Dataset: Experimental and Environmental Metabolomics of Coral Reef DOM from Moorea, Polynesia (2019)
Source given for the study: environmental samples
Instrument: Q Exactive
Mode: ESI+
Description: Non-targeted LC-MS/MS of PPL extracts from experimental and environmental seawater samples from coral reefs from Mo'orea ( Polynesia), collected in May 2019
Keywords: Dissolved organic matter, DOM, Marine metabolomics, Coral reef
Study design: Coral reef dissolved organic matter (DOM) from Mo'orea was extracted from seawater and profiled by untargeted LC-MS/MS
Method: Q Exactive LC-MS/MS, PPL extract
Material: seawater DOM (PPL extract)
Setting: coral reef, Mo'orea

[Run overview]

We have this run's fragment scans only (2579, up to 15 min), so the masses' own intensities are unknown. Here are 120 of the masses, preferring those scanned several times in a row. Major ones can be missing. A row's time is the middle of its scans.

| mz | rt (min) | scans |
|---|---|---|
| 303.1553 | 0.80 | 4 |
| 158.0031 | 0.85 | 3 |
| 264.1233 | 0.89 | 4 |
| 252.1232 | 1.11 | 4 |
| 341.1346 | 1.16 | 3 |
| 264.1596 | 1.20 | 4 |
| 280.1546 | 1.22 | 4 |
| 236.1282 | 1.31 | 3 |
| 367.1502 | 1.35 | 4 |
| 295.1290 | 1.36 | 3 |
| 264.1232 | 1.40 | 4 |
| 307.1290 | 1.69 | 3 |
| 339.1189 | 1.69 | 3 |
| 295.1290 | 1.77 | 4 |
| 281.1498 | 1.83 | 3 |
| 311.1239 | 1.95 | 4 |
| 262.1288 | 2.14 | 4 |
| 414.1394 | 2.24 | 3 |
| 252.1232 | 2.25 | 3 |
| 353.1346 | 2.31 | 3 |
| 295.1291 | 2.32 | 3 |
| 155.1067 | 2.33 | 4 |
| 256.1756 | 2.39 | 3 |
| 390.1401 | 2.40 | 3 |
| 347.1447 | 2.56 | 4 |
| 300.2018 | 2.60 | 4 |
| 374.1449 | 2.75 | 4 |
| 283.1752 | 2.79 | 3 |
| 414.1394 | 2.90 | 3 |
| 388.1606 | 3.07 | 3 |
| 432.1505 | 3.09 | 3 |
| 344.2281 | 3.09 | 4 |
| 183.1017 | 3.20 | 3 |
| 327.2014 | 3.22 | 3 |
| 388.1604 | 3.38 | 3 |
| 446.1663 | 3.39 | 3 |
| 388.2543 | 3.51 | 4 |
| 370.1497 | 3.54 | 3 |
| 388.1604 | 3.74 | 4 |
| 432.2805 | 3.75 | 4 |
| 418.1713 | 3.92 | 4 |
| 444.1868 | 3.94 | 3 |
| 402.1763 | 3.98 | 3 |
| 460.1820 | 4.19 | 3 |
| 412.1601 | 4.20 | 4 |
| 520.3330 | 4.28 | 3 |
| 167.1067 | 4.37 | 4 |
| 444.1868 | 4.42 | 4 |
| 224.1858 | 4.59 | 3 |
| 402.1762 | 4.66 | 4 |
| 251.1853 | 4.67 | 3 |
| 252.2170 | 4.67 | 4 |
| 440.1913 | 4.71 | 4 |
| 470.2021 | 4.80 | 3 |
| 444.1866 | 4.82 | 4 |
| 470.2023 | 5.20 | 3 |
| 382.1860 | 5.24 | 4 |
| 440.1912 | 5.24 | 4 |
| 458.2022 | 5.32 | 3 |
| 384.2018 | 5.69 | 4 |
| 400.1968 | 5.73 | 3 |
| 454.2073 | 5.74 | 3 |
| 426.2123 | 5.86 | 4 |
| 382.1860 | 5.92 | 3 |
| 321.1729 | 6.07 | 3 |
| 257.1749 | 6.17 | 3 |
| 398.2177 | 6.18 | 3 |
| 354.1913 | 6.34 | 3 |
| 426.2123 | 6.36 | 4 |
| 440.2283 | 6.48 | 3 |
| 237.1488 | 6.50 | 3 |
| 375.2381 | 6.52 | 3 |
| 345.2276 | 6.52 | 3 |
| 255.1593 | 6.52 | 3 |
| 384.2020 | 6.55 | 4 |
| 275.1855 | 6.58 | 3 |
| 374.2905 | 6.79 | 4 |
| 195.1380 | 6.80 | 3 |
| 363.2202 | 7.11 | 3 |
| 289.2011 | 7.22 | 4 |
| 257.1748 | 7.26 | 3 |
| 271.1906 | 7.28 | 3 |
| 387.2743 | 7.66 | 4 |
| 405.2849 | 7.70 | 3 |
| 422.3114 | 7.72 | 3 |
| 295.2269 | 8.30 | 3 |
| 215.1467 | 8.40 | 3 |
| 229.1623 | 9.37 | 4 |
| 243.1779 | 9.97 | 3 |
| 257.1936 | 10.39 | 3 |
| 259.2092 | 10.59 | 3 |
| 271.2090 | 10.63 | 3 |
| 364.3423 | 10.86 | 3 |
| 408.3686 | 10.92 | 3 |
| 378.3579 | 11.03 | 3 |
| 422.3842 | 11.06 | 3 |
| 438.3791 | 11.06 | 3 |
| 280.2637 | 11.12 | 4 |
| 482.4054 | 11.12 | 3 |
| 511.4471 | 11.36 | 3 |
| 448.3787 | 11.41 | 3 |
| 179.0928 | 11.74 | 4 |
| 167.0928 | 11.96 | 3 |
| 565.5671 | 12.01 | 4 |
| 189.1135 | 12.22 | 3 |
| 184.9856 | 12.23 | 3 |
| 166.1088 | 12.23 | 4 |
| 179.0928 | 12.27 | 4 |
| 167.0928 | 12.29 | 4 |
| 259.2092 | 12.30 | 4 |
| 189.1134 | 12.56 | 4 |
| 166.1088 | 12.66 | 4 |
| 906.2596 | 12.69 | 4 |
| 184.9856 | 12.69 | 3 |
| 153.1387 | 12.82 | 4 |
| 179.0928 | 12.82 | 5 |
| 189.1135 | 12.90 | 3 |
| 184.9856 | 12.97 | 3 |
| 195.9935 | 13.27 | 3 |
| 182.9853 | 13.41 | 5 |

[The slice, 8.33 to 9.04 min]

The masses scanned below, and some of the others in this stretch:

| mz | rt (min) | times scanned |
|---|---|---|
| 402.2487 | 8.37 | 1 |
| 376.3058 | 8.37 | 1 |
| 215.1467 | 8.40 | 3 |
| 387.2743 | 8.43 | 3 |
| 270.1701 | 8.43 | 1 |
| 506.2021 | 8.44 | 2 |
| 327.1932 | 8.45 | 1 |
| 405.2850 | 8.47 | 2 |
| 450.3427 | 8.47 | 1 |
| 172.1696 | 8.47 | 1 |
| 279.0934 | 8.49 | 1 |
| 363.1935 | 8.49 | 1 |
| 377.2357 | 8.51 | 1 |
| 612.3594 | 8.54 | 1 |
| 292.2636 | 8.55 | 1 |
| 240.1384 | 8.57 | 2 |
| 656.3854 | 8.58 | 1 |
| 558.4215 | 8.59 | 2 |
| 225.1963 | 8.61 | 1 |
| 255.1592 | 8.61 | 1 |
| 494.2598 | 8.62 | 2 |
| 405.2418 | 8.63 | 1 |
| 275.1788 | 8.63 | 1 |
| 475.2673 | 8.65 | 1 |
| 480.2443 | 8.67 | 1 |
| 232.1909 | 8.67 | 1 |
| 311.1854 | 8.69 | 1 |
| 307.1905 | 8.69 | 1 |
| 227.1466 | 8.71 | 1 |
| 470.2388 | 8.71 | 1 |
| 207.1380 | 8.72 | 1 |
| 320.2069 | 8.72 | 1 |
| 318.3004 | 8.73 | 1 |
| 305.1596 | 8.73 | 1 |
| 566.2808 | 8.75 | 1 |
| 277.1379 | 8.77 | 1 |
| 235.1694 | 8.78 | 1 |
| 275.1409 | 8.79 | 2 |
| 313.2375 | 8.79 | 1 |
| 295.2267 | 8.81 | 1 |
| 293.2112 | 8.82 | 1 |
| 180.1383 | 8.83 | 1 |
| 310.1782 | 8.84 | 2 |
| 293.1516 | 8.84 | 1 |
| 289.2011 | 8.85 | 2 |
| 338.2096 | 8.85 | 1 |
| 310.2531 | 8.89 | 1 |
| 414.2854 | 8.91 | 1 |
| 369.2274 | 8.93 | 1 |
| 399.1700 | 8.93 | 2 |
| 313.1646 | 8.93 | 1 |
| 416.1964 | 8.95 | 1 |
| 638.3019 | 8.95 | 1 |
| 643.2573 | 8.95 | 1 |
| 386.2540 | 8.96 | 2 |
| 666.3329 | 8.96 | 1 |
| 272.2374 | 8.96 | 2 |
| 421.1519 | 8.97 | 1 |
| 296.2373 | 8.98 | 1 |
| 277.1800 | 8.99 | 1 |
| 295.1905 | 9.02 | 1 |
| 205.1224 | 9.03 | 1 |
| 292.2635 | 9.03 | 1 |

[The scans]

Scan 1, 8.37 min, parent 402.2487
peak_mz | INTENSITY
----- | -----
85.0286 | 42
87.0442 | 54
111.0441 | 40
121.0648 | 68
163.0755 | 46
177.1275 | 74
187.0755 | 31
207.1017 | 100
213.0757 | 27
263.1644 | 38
Likely formula C20H32O7 ([M+NH4]+, ion C20H36NO7+).
Peaks: 85.0286 C4H5O2+ | 87.0442 C4H7O2+ | 111.0441 C6H7O2+ | 121.0648 C8H9O+ | 163.0755 C10H11O2+ | 177.1275 C12H17O+ | 187.0755 C12H11O2+ | 207.1017 C12H15O3+ | 213.0757 C10H13O5+

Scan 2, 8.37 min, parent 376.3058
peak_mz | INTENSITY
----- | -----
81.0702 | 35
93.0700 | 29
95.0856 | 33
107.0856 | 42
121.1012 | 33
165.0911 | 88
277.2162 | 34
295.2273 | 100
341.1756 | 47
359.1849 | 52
Ion formula probably C20H42NO5+.
Peaks: 81.0702 C6H9+ | 93.0700 C7H9+ | 95.0856 C7H11+ | 107.0856 C8H11+ | 121.1012 C9H13+ | 165.0911 C10H13O2+ | 277.2162 C18H29O2+ | 295.2273 C18H31O3+

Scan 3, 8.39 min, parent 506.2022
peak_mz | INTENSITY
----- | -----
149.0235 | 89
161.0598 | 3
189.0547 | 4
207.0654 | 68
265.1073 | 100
Likely formula C25H28O10 ([M+NH4]+, ion C25H32NO10+). Likely class: Carboxylic acids and derivatives.
Peaks: 149.0235 C8H5O3+ | 189.0547 C11H9O3+ | 207.0654 C11H11O4+ | 265.1073 C14H17O5+
Structure candidates for C25H28O10 [M+NH4]+, most likely first: CC(O)COC(=O)c1ccc(C(=O)OCC(C)OC(=O)c2ccc(C(=O)OCC(C)O)cc2)cc1 6% | CC(O)COC(=O)c1ccccc1C(=O)OCC(C)OC(=O)c1ccccc1C(=O)OCC(C)O (in silico) 4% | other 90%

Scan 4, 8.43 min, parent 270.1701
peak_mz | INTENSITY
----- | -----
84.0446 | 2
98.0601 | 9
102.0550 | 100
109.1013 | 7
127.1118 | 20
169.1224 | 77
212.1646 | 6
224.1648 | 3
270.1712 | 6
Likely formula C14H23NO4 ([M+H]+, ion C14H24NO4+). Likely class: Carboxylic acids and derivatives.
Peaks: 98.0601 C5H8NO+ | 102.0550 C4H8NO2+ | 109.1013 C8H13+ | 127.1118 C8H15O+ | 169.1224 C10H17O2+ | 212.1646 C12H22NO2+ | 270.1712 C14H24NO4+ precursor

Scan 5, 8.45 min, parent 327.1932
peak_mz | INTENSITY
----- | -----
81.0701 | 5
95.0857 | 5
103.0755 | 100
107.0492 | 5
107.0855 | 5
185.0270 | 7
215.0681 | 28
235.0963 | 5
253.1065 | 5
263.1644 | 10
Ion formula probably C19H28NaO3+. Another ion of the same compound would help confirm this.
Peaks: 81.0701 C6H9+ | 95.0857 C7H11+ | 103.0755 C5H11O2+ | 107.0492 C7H7O+ | 107.0855 C8H11+ | 215.0681 C11H12NaO3+ | 263.1644 C16H23O3+

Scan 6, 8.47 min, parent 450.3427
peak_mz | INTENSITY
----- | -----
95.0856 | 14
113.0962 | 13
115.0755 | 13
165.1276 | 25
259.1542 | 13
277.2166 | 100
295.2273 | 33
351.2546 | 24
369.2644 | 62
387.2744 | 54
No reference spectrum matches. Candidate ion formulas, none certain: C23H48NO7+, score 0.21. Fragments with one fitting formula: 165.1276 C11H17O+, 115.0755 C6H11O2+, 113.0962 C7H13O+, 95.0856 C7H11+.

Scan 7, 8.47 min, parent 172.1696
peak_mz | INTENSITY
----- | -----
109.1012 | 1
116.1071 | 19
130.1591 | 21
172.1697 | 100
Likely formula C10H21NO ([M+H]+, ion C10H22NO+). Likely class: Carboxylic acids and derivatives.
Peaks: 109.1012 C8H13+ | 116.1071 C6H14NO+ | 130.1591 C8H20N+ | 172.1697 C10H22NO+ precursor
Structure candidates for C10H21NO [M+H]+, most likely first: N,N-Dibutylacetamide, CCCCN(CCCC)C(C)=O 17% | other 83%

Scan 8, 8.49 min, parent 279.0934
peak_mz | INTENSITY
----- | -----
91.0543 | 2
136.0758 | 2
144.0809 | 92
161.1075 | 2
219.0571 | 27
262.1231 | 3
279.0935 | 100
Ion formula probably C18H16OP+. Much of the strong signal is not assigned to this ion.

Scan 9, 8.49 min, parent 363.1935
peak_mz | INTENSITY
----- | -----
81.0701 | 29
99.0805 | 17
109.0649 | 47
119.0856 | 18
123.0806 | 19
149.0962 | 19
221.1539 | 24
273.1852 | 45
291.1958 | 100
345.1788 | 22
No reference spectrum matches. Candidate ion formulas, none certain: C22H28NaO3+, score 0.10. Fragments with one fitting formula: 149.0962 C10H13O+, 123.0806 C8H11O+, 119.0856 C9H11+, 109.0649 C7H9O+, 99.0805 C6H11O+, 81.0701 C6H9+.

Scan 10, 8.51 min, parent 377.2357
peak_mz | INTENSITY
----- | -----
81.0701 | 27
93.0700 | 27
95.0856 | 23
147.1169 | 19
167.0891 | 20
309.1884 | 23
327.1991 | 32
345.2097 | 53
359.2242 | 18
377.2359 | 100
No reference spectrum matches. Candidate ion formulas, none certain: C19H37O5S+, score 0.61. The first would be C19H36O5S as [M+H]+. Assuming C19H37O5S+: fragment formulas: 345.2097 C18H33O4S+, 327.1991 C18H31O3S+, 309.1884 C18H29O2S+, 167.0891 C10H15S+, 147.1169 C11H15+, 95.0856 C7H11+, 93.0700 C7H9+, 81.0701 C6H9+. Neutral losses: H2O to 359.2242, CH4O to 345.2097.

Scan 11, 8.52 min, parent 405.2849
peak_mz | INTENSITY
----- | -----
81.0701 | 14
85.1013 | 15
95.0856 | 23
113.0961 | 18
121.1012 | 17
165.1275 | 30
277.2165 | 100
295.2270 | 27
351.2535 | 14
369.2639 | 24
A weak lead: MG 18:1;O3, C21H40O7, [M+H]+.
Peaks: 81.0701 C6H9+ | 85.1013 C6H13+ | 95.0856 C7H11+ | 113.0961 C7H13O+ | 121.1012 C9H13+ | 165.1275 C11H17O+ | 277.2165 C18H29O2+ | 295.2270 C18H31O3+ | 351.2535 C21H35O4+ | 369.2639 C21H37O5+

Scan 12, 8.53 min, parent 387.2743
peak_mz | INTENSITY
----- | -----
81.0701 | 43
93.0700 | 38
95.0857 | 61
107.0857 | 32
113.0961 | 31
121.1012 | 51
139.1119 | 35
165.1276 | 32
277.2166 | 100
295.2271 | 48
Comes out with scan 11, and together they fit one molecule, C21H40O7, as [M+H]+ there and [M+H-H2O]+ here. The ion is then C21H39O6+.
Peaks: 81.0701 C6H9+ | 93.0700 C7H9+ | 95.0857 C7H11+ | 107.0857 C8H11+ | 113.0961 C7H13O+ | 121.1012 C9H13+ | 139.1119 C9H15O+ | 165.1276 C11H17O+ | 277.2166 C18H29O2+ | 295.2271 C18H31O3+

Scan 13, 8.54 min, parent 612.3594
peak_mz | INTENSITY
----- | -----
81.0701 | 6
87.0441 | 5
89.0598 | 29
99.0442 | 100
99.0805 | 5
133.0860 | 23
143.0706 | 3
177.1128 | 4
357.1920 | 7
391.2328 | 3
Likely formula C28H50O13 ([M+NH4]+, ion C28H54NO13+). Likely class: Carboxylic acids and derivatives.
Peaks: 81.0701 C6H9+ | 87.0441 C4H7O2+ | 89.0598 C4H9O2+ | 99.0442 C5H7O2+ | 99.0805 C6H11O+ | 133.0860 C6H13O3+

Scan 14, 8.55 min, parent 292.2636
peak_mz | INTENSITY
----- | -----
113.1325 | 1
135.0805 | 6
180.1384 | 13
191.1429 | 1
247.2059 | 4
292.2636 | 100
Likely formula C19H33NO ([M+H]+, ion C19H34NO+). Likely class: Benzene and substituted derivatives.
Peaks: 113.1325 C8H17+ | 135.0805 C9H11O+ | 180.1384 C11H18NO+ | 191.1429 C13H19O+ | 247.2059 C17H27O+ | 292.2636 C19H34NO+ precursor

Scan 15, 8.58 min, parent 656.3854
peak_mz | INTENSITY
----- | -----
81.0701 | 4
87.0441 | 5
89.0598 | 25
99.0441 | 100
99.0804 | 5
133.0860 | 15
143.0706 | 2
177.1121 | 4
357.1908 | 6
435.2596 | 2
Likely formula C30H54O14 ([M+NH4]+, ion C30H58NO14+). Likely class: Carboxylic acids and derivatives.
Peaks: 81.0701 C6H9+ | 87.0441 C4H7O2+ | 89.0598 C4H9O2+ | 99.0441 C5H7O2+ | 99.0804 C6H11O+ | 133.0860 C6H13O3+ | 177.1121 C8H17O4+ | 357.1908 C18H29O7+

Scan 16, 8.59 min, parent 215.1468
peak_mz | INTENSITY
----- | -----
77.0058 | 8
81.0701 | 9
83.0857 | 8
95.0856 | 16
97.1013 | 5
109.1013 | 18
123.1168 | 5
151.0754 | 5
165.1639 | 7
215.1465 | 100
Likely formula C12H22OS ([M+H]+, ion C12H23OS+).
Peaks: 77.0058 C2H5OS+ | 81.0701 C6H9+ | 83.0857 C6H11+ | 95.0856 C7H11+ | 97.1013 C7H13+ | 109.1013 C8H13+ | 123.1168 C9H15+ | 165.1639 C12H21+ | 215.1465 C12H23OS+ precursor

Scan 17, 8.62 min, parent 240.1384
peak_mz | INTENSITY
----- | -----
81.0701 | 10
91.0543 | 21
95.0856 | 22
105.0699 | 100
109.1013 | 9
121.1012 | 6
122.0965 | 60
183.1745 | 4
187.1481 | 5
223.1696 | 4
Tentatively 2-phenyl-N-(2-phenylethyl)acetamide, O=C(Cc1ccccc1)NCCc1ccccc1 (C16H17NO, [M+H]+).
Peaks: 81.0701 C6H9+ | 91.0543 C7H7+ | 95.0856 C7H11+ | 105.0699 C8H9+ | 109.1013 C8H13+ | 121.1012 C9H13+ | 122.0965 C8H12N+
Structure candidates for C16H17NO [M+H]+, most likely first: 2-phenyl-N-(2-phenylethyl)acetamide, O=C(Cc1ccccc1)NCCc1ccccc1 69% | other 31%

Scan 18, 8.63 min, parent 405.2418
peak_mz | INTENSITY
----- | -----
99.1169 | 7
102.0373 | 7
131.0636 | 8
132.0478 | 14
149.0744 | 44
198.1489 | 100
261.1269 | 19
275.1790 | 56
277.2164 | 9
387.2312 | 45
Likely formula C19H36N2O5S ([M+H]+, ion C19H37N2O5S+). Likely class: Fatty Acyls.
Peaks: 99.1169 C7H15+ | 102.0373 C4H8NS+ | 131.0636 C5H11N2S+ | 132.0478 C5H10NOS+ | 149.0744 C5H13N2OS+ | 198.1489 C11H20NO2+ | 261.1269 C11H21N2O3S+ | 275.1790 C13H27N2O2S+ | 277.2164 C18H29O2+ | 387.2312 C19H35N2O4S+
Structure candidates for C19H36N2O5S [M+H]+, most likely first: CCCC(CCC)C(=O)SCCNC(=O)CCNC(=O)C(O)C(C)(C)CO (in silico) 5% | CCCCCCCC(=O)N(CCC(=O)NCCS)C(=O)C(O)C(C)(C)CO 4% | CCCCCCCC(=O)SCCNC(=O)CCNC(=O)C(O)C(C)(C)CO (in silico) 3% | other 88%

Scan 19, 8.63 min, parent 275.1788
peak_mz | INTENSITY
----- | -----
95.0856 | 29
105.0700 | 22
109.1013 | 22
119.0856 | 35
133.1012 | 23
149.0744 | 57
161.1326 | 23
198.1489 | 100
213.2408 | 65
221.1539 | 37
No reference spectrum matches. No formula scored well. Fragments with one fitting formula: 161.1326 C12H17+, 133.1012 C10H13+, 119.0856 C9H11+, 109.1013 C8H13+, 105.0700 C8H9+, 95.0856 C7H11+.

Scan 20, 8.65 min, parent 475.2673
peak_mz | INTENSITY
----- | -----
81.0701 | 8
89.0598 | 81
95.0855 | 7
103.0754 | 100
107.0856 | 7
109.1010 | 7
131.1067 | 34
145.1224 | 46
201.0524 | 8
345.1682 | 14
Likely formula C20H43O10P ([M+H]+, ion C20H44O10P+). Likely class: Organic phosphoric acids and derivatives. A better scan would help confirm this.
Peaks: 81.0701 C6H9+ | 89.0598 C4H9O2+ | 95.0855 C7H11+ | 103.0754 C5H11O2+ | 107.0856 C8H11+ | 109.1010 C8H13+ | 131.1067 C7H15O2+ | 145.1224 C8H17O2+ | 201.0524 C5H14O6P+ | 345.1682 C13H30O8P+

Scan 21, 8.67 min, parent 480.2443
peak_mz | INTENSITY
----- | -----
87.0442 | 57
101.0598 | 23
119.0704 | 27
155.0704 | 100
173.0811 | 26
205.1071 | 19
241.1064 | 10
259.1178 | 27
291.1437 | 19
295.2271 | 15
Likely formula C21H34O11 ([M+NH4]+, ion C21H38NO11+). Likely class: Carboxylic acids and derivatives.
Peaks: 87.0442 C4H7O2+ | 101.0598 C5H9O2+ | 119.0704 C5H11O3+ | 155.0704 C8H11O3+ | 173.0811 C8H13O4+ | 205.1071 C9H17O5+ | 241.1064 C12H17O5+ | 259.1178 C12H19O6+ | 291.1437 C13H23O7+ | 295.2271 C18H31O3+
Structure candidates for C21H34O11 [M+NH4]+, most likely first: COC(=O)CC(C)OC(=O)CC(C)OC(=O)CC(C)OC(=O)CC(C)OC(=O)CC(C)O (in silico) 18% | other 82%

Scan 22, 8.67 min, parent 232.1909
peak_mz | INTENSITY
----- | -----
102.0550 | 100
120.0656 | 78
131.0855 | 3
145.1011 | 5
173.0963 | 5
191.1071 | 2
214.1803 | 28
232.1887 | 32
Likely formula C12H25NO3 ([M+H]+, ion C12H26NO3+). Likely class: Carboxylic acids and derivatives.
Peaks: 102.0550 C4H8NO2+ | 120.0656 C4H10NO3+ | 214.1803 C12H24NO2+ | 232.1887 C12H26NO3+ precursor

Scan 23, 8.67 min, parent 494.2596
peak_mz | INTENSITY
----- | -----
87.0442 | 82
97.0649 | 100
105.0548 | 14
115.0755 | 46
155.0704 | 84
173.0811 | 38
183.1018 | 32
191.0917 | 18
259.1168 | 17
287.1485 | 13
Likely formula C22H36O11 ([M+NH4]+, ion C22H40NO11+). Likely class: Carboxylic acids and derivatives.
Peaks: 87.0442 C4H7O2+ | 97.0649 C6H9O+ | 105.0548 C4H9O3+ | 115.0755 C6H11O2+ | 155.0704 C8H11O3+ | 173.0811 C8H13O4+ | 183.1018 C10H15O3+ | 191.0917 C8H15O5+ | 287.1485 C14H23O6+

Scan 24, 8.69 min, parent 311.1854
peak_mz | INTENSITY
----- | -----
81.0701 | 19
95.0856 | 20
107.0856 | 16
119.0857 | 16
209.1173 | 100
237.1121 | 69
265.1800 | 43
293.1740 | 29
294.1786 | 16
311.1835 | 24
Composition C17H27O5+; not identified further.
Peaks: 81.0701 C6H9+ | 95.0856 C7H11+ | 107.0856 C8H11+ | 119.0857 C9H11+ | 209.1173 C12H17O3+ | 237.1121 C13H17O4+ | 265.1800 C16H25O3+ | 293.1740 C17H25O4+ | 311.1835 C17H27O5+ precursor

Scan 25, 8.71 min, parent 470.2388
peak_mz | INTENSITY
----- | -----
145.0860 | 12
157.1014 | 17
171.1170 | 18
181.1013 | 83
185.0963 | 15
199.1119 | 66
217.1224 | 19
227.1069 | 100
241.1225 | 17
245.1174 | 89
Composition C23H36NO9+; not identified further.
Peaks: 145.0860 C7H13O3+ | 157.1014 C12H13+ | 171.1170 C13H15+ | 181.1013 C14H13+ | 185.0963 C13H13O+ | 199.1119 C14H15O+ | 217.1224 C14H17O2+ | 227.1069 C15H15O2+ | 241.1225 C16H17O2+ | 245.1174 C15H17O3+

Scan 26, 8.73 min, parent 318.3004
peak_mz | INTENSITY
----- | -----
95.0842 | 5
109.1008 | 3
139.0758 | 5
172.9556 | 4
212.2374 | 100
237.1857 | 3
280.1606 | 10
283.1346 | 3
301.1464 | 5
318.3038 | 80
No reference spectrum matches. Candidate ion formulas, none certain: C18H40NO3+, score 0.21.

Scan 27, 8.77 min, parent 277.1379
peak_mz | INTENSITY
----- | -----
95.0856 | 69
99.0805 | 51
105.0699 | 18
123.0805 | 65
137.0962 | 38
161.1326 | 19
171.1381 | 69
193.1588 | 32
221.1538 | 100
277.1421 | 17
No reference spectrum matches. No formula scored well. Fragments with one fitting formula: 161.1326 C12H17+, 137.0962 C9H13O+, 123.0805 C8H11O+, 105.0699 C8H9+, 99.0805 C6H11O+, 95.0856 C7H11+.

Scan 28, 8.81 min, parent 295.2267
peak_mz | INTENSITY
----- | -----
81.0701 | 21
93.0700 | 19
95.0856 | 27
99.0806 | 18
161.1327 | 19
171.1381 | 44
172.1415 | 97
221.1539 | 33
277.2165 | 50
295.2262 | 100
Composition C18H31O3+; not identified further.
Peaks: 81.0701 C6H9+ | 93.0700 C7H9+ | 95.0856 C7H11+ | 99.0806 C6H11O+ | 161.1327 C12H17+ | 171.1381 C10H19O2+ | 221.1539 C14H21O2+ | 277.2165 C18H29O2+ | 295.2262 C18H31O3+ precursor

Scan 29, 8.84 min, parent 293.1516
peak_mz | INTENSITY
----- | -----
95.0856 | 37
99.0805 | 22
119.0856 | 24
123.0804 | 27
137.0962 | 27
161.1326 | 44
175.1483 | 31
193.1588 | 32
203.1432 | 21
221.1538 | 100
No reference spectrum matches. No formula scored well. Fragments with one fitting formula: 161.1326 C12H17+, 137.0962 C9H13O+, 123.0804 C8H11O+, 119.0856 C9H11+, 99.0805 C6H11O+, 95.0856 C7H11+.

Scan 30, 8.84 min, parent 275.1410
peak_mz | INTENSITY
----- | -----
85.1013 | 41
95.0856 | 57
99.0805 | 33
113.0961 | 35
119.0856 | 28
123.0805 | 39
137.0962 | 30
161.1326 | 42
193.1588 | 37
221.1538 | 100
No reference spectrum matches. No formula scored well. Fragments with one fitting formula: 161.1326 C12H17+, 137.0962 C9H13O+, 123.0805 C8H11O+, 119.0856 C9H11+, 113.0961 C7H13O+, 99.0805 C6H11O+, 95.0856 C7H11+, 85.1013 C6H13+.

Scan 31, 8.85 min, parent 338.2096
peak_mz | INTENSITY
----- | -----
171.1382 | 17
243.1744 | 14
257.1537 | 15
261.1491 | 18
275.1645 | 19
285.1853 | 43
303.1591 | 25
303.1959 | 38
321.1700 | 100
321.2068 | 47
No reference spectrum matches. No formula scored well. Fragments with one fitting formula: 171.1382 C10H19O2+.

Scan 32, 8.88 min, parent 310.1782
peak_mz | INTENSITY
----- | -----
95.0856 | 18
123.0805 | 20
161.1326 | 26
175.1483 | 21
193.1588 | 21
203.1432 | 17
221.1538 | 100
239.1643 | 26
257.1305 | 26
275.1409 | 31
Ion formula probably C15H29KNO3+. Another ion of the same compound would help confirm this.
Peaks: 95.0856 C7H11+ | 123.0805 C8H11O+ | 161.1326 C12H17+ | 175.1483 C13H19+ | 193.1588 C13H21O+ | 203.1432 C14H19O+ | 221.1538 C14H21O2+ | 239.1643 C14H23O3+ | 257.1305 C15H22KO+ | 275.1409 C15H24KO2+

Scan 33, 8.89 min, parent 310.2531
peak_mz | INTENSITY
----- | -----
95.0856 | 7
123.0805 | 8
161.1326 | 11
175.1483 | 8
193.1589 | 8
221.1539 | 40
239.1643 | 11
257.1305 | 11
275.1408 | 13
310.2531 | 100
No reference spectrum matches. No formula scored well. Fragments with one fitting formula: 161.1326 C12H17+, 95.0856 C7H11+.

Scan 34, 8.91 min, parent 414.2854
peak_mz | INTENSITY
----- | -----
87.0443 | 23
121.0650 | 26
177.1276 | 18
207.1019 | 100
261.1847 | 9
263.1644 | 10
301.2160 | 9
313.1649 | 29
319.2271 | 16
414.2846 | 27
Likely formula C22H36O6 ([M+NH4]+, ion C22H40NO6+).
Peaks: 87.0443 C4H7O2+ | 121.0650 C8H9O+ | 177.1276 C12H17O+ | 207.1019 C12H15O3+ | 301.2160 C20H29O2+ | 313.1649 C16H25O6+ | 319.2271 C20H31O3+ | 414.2846 C22H40NO6+ precursor

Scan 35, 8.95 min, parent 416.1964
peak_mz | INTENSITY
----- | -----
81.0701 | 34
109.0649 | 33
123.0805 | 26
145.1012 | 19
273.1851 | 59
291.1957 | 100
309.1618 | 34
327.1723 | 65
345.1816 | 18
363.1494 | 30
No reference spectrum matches. Candidate ion formulas, none certain: C16H36NO7P2+, score 0.16. Fragments with one fitting formula: 145.1012 C11H13+, 123.0805 C8H11O+, 109.0649 C7H9O+, 81.0701 C6H9+.

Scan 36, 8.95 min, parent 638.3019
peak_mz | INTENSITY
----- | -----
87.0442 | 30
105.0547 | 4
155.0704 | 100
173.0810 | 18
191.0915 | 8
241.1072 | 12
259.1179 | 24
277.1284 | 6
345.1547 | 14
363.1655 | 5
Likely CC(O)CC(=O)OC(C)CC(=O)OC(C)CC(=O)OC(C)CC(=O)OC(C)CC(=O)OC(C)CC(=O)OC(C)CC(=O)O (C28H44O15, [M+NH4]+). Likely class: Carboxylic acids and derivatives.
Peaks: 87.0442 C4H7O2+ | 105.0547 C4H9O3+ | 155.0704 C8H11O3+ | 173.0810 C8H13O4+ | 191.0915 C8H15O5+ | 241.1072 C12H17O5+ | 259.1179 C12H19O6+ | 277.1284 C12H21O7+ | 345.1547 C16H25O8+ | 363.1655 C16H27O9+
Structure candidates for C28H44O15 [M+NH4]+, most likely first: CC(O)CC(=O)OC(C)CC(=O)OC(C)CC(=O)OC(C)CC(=O)OC(C)CC(=O)OC(C)CC(=O)OC(C)CC(=O)O 75% | other 25%

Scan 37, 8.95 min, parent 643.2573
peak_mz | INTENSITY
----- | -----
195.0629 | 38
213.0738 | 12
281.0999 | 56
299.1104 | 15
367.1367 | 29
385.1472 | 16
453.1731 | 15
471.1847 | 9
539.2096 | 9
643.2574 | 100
Appears at about the same time as scan 36, and together they fit one molecule, C28H44O15, as [M+NH4]+ there and [M+Na]+ here. Likely CC(O)CC(=O)OC(C)CC(=O)OC(C)CC(=O)OC(C)CC(=O)OC(C)CC(=O)OC(C)CC(=O)OC(C)CC(=O)O (C28H44O15, [M+Na]+). Likely class: Carboxylic acids and derivatives.
Peaks: 195.0629 C8H12NaO4+ | 213.0738 C8H14NaO5+ | 281.0999 C12H18NaO6+ | 299.1104 C12H20NaO7+ | 367.1367 C16H24NaO8+ | 385.1472 C16H26NaO9+ | 453.1731 C20H30NaO10+ | 471.1847 C20H32NaO11+ | 539.2096 C24H36NaO12+ | 643.2574 C28H44NaO15+ precursor
Structure candidates for C28H44O15 [M+Na]+, most likely first: CC(O)CC(=O)OC(C)CC(=O)OC(C)CC(=O)OC(C)CC(=O)OC(C)CC(=O)OC(C)CC(=O)OC(C)CC(=O)O 79% | other 21%

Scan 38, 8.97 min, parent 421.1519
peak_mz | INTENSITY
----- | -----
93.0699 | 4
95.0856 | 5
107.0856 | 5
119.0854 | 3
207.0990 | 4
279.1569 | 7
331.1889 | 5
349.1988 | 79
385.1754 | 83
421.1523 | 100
Ion formula probably C18H32Cl2NaO5+.
Peaks: 93.0699 C7H9+ | 95.0856 C7H11+ | 107.0856 C8H11+ | 119.0854 C9H11+ | 207.0990 C10H16NaO3+ | 279.1569 C14H24NaO4+ | 385.1754 C18H31ClNaO5+ | 421.1523 C18H32Cl2NaO5+ precursor

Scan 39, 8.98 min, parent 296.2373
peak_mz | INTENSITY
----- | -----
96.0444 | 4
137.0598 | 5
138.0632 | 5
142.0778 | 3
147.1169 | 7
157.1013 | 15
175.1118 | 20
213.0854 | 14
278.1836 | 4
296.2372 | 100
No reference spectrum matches. No formula scored well. Fragments with one fitting formula: 157.1013 C12H13+, 147.1169 C11H15+, 96.0444 C5H6NO+.

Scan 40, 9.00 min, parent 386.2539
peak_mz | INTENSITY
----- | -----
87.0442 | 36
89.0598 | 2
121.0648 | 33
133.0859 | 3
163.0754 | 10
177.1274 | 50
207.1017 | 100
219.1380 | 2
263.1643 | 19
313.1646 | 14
Likely Cc1cc(CCC(=O)OCCOCCOCCO)cc(C(C)(C)C)c1O (C20H32O6, [M+NH4]+). Likely class: Benzene and substituted derivatives.
Peaks: 87.0442 C4H7O2+ | 121.0648 C8H9O+ | 163.0754 C10H11O2+ | 177.1274 C12H17O+ from *Cc1cc(C)c(O)c(C(C)(C)C)c1 | 207.1017 C12H15O3+ | 313.1646 C16H25O6+ from *c1cc(CCC(=O)OCCOCCOCCO)cc(C)c1O
Structure candidates for C20H32O6 [M+NH4]+, most likely first: Cc1cc(CCC(=O)OCCOCCOCCO)cc(C(C)(C)C)c1O 80% | other 20%

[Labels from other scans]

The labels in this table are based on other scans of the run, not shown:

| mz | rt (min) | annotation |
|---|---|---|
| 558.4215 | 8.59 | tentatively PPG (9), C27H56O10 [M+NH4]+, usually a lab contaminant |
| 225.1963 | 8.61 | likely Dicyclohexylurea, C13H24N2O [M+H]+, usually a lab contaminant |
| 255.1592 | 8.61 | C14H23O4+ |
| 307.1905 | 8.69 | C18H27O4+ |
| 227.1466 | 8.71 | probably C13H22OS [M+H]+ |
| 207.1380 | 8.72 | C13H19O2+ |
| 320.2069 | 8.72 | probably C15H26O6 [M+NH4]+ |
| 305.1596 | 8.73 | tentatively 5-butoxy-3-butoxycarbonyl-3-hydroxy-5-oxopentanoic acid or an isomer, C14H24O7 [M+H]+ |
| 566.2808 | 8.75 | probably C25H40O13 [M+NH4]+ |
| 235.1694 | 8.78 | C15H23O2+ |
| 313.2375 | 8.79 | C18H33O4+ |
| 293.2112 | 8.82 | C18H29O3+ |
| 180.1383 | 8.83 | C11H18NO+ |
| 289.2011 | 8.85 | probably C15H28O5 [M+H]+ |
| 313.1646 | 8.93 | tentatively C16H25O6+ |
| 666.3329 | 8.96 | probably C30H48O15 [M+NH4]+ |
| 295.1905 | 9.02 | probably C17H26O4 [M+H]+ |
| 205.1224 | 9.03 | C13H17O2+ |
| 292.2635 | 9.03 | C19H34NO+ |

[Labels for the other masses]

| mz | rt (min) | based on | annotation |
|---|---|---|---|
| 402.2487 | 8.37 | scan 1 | probably C20H32O7 [M+NH4]+ |
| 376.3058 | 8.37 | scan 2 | tentatively C20H42NO5+ |
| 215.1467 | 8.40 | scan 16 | probably C12H22OS [M+H]+ |
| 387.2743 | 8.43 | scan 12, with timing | probably [M+H-H2O]+ of the molecule that gives 405.2850 (tentatively MG 18:1;O3) |
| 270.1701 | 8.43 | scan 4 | probably C14H23NO4 [M+H]+ |
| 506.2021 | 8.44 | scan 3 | probably C25H28O10 [M+NH4]+ |
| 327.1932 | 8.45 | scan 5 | tentatively C19H28NaO3+ |
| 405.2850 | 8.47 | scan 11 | tentatively MG 18:1;O3, C21H40O7 [M+H]+ |
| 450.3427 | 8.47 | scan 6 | no label |
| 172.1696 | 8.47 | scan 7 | probably C10H21NO [M+H]+ |
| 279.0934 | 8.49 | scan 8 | tentatively C18H16OP+ (the spectrum may be mixed) |
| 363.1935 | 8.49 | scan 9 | no label |
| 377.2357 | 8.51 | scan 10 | no label |
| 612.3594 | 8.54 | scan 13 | probably C28H50O13 [M+NH4]+ |
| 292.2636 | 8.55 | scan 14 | probably C19H33NO [M+H]+ |
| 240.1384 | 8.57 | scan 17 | tentatively 2-phenyl-N-(2-phenylethyl)acetamide, C16H17NO [M+H]+ |
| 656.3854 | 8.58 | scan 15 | probably C30H54O14 [M+NH4]+ |
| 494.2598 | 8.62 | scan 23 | probably C22H36O11 [M+NH4]+ |
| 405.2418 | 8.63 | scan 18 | probably C19H36N2O5S [M+H]+ |
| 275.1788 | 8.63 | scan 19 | no label |
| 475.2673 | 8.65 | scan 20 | probably C20H43O10P [M+H]+ |
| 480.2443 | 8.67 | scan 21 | probably C21H34O11 [M+NH4]+ |
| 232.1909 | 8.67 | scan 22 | probably C12H25NO3 [M+H]+ |
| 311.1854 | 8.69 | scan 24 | C17H27O5+ |
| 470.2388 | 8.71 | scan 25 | C23H36NO9+ |
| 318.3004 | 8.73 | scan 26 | no label |
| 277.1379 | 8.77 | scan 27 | no label |
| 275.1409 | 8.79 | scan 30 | no label |
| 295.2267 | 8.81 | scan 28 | C18H31O3+ |
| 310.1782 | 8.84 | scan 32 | tentatively C15H29KNO3+ |
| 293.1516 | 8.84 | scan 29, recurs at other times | no label (perhaps background, or a peak's tail) |
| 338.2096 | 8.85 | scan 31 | no label |
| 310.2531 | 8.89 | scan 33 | no label |
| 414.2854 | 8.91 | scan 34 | probably C22H36O6 [M+NH4]+ |
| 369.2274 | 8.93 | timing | probably [M+H]+ of the molecule that gives 386.2540 (likely Cc1cc(CCC(=O)OCCOCCOCCO)cc(C(C)(C)C)c1O), usually a lab contaminant |
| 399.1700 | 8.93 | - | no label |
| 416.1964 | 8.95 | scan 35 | no label |
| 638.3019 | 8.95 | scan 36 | likely CC(O)CC(=O)OC(C)CC(=O)OC(C)CC(=O)OC(C)CC(=O)OC(C)CC(=O)OC(C)CC(=O)OC(C)CC(=O)O, C28H44O15 [M+NH4]+, usually a lab contaminant |
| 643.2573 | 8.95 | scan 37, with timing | probably [M+Na]+ of the molecule that gives 638.3019 (C28H44O15), usually a lab contaminant |
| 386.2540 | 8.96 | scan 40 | likely Cc1cc(CCC(=O)OCCOCCOCCO)cc(C(C)(C)C)c1O, C20H32O6 [M+NH4]+, usually a lab contaminant |
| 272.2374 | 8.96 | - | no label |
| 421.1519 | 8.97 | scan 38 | tentatively C18H32Cl2NaO5+ |
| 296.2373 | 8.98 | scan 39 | no label |
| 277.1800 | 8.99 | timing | probably [M+H-H2O]+ of the molecule that gives 295.1905 (C17H26O4) |

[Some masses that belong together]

- At 8.47 min, 2 masses probably come from one molecule, tentatively MG 18:1;O3 (C21H40O7): 405.2850 [M+H]+ and 387.2743 [M+H-H2O]+.
- At 8.95 min, 2 masses probably come from one molecule, likely CC(O)CC(=O)OC(C)CC(=O)OC(C)CC(=O)OC(C)CC(=O)OC(C)CC(=O)OC(C)CC(=O)OC(C)CC(=O)O (C28H44O15), usually a lab contaminant: 638.3019 [M+NH4]+ and 643.2573 [M+Na]+.
- At 8.96 min, 2 masses probably come from one molecule, likely Cc1cc(CCC(=O)OCCOCCOCCO)cc(C(C)(C)C)c1O (C20H32O6), usually a lab contaminant: 386.2540 [M+NH4]+ and 369.2274 [M+H]+.
- At 9.02 min, 2 masses probably come from one molecule, C17H26O4: 295.1905 [M+H]+ and 277.1800 [M+H-H2O]+.